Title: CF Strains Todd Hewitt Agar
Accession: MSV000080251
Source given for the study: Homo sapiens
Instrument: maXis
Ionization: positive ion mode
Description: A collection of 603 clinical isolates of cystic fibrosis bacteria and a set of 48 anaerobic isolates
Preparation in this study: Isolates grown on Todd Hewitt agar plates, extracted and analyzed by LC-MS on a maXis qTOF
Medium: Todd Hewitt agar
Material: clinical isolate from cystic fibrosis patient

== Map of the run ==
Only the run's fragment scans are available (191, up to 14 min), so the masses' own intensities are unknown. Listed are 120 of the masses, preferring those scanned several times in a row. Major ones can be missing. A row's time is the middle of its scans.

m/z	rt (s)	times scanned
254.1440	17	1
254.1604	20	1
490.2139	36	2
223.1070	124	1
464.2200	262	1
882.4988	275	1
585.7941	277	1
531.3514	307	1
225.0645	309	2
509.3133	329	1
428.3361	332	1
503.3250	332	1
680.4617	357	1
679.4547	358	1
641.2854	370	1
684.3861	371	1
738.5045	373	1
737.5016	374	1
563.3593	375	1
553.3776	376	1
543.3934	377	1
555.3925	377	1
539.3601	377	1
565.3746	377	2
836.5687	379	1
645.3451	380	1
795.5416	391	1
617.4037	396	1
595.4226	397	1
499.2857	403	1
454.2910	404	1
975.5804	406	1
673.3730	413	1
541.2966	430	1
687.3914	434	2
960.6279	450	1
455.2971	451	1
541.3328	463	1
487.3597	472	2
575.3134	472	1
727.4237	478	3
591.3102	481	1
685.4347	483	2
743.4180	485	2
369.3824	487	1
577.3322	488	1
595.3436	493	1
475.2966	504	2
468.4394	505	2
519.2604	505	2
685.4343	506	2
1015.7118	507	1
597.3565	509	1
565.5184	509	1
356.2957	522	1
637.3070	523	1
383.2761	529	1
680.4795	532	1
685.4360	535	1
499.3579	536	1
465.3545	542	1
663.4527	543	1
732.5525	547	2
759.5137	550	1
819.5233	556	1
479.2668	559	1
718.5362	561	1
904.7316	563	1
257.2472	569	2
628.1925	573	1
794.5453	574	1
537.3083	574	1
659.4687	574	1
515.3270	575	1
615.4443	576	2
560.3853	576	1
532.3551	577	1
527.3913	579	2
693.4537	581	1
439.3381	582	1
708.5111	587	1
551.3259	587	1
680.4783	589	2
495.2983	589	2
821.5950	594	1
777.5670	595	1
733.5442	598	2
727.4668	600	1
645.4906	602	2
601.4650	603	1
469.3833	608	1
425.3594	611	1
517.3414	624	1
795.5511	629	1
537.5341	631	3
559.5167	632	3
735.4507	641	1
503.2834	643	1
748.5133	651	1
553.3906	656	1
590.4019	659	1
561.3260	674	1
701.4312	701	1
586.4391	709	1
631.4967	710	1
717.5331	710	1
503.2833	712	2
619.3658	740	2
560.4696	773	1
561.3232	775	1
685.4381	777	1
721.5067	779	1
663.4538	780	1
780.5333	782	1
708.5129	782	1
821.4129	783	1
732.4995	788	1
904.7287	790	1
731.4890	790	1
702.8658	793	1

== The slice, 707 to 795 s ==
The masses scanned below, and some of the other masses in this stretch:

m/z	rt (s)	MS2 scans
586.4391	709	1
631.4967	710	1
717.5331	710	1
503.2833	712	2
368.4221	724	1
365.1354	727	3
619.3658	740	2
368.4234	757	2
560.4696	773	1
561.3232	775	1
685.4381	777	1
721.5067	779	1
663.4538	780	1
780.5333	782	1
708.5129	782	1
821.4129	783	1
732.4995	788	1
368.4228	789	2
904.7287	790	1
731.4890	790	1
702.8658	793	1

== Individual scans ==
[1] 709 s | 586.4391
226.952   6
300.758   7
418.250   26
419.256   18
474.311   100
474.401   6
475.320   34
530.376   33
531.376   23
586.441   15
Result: Likely formula C36H60NO3P ([M+H]+, ion C36H61NO3P+). Class: Benzene and substituted derivatives. This scan alone may not settle the call.
Structure candidates for C36H60NO3P [M+H]+, most likely first:
  9% CCCCN(CCCC)P(=O)(Oc1ccc(C(C)(C)C)cc1C(C)(C)C)Oc1ccc(C(C)(C)C)cc1C(C)(C)C (in silico)
  3% CC(C)(C)c1cc(C(C)(C)C)c(OP(N)(=O)Oc2c(C(C)(C)C)cc(C(C)(C)C)cc2C(C)(C)C)c(C(C)(C)C)c1 (in silico)
  88% other
Peak formulas, by exact mass:
  418.250 = C24H37NO3P+
  474.311 = C28H45NO3P+
  530.376 = C32H53NO3P+ (loss of C4H8)
  586.441 = C36H61NO3P+ (precursor)

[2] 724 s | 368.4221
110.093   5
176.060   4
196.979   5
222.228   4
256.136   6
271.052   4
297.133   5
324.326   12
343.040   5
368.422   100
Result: Ion formula probably C25H54N+. This scan alone may not settle the call.

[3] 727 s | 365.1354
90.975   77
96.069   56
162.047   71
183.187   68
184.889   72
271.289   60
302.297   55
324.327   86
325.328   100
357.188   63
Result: Ion formula probably C20H22NaO5+. This scan alone may not settle the call. Much of the strong signal is not assigned to this ion.

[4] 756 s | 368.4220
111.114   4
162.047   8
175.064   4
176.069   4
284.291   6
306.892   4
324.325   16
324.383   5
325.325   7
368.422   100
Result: Ion formula probably C25H54N+. This scan alone may not settle the call.

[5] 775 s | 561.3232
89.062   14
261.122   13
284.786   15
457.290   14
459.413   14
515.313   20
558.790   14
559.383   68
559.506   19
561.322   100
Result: Mass differences fit CH2O2 to 515.313.

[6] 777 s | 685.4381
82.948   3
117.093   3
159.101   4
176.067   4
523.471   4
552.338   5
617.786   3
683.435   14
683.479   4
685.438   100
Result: Ion formula probably C42H63NaO4P+. Another ion of the same compound would help confirm this.

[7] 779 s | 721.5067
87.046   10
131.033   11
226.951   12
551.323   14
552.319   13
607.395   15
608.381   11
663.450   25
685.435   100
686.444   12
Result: Ion formula probably C44H70N2O4P+. Another ion of the same compound would help confirm this. Much of the strong signal is not assigned to this ion.

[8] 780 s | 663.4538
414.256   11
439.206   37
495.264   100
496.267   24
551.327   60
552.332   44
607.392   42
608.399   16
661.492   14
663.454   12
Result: Tentative: Tris(2,4-di-tert-butylphenyl)phosphate (C42H63O4P, [M+H]+), CC(C)(C)c1ccc(OP(=O)(Oc2ccc(C(C)(C)C)cc2C(C)(C)C)Oc2ccc(C(C)(C)C)cc2C(C)(C)C)c(C(C)(C)C)c1, or a close isomer. (Organic acids and derivatives > Organic phosphoric acids and derivatives).
Peak formulas, by exact mass:
  495.264 = C30H40O4P+
  551.327 = C34H48O4P+
  607.392 = C38H56O4P+ (loss of C4H8)
  663.454 = C42H64O4P+ (precursor)

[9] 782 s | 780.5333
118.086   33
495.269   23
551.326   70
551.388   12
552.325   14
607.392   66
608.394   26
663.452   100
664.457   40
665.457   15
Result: Fragments with one fitting formula: 118.086 C5H12NO2+.

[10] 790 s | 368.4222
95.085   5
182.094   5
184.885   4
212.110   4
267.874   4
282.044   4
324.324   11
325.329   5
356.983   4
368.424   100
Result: Ion formula probably C25H54N+. This scan alone may not settle the call.

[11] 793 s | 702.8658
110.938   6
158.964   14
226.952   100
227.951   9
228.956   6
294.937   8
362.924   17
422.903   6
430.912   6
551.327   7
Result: Likely salt cluster ion. This scan alone may not settle the call.

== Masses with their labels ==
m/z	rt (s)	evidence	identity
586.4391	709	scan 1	probably C36H60NO3P [M+H]+
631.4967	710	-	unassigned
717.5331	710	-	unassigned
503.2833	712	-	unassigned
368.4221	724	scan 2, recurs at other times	tentatively C25H54N+ (perhaps background, or a peak's tail)
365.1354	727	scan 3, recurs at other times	tentatively C20H22NaO5+ (the spectrum may be mixed) (perhaps background, or a peak's tail)
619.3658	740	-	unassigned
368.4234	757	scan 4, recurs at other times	tentatively C25H54N+ (perhaps background, or a peak's tail)
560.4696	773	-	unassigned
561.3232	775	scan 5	unassigned
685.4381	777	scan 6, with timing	probably [M+Na]+ of the molecule that gives 663.4538 (tentatively Tris(2,4-di-tert-butylphenyl)phosphate or an isomer), usually a lab contaminant
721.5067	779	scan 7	tentatively C44H70N2O4P+ (the spectrum may be mixed)
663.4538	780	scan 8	tentatively Tris(2,4-di-tert-butylphenyl)phosphate or an isomer, C42H63O4P [M+H]+, usually a lab contaminant
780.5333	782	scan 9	unassigned
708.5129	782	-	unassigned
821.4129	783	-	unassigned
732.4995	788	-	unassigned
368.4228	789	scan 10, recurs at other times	tentatively C25H54N+ (perhaps background, or a peak's tail)
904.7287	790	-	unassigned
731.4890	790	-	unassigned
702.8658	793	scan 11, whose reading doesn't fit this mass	unassigned

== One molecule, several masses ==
- At 780 s, 2 masses probably come from one molecule, tentatively Tris(2,4-di-tert-butylphenyl)phosphate or an isomer (C42H63O4P), usually a lab contaminant: 663.4538 [M+H]+ and 685.4381 [M+Na]+.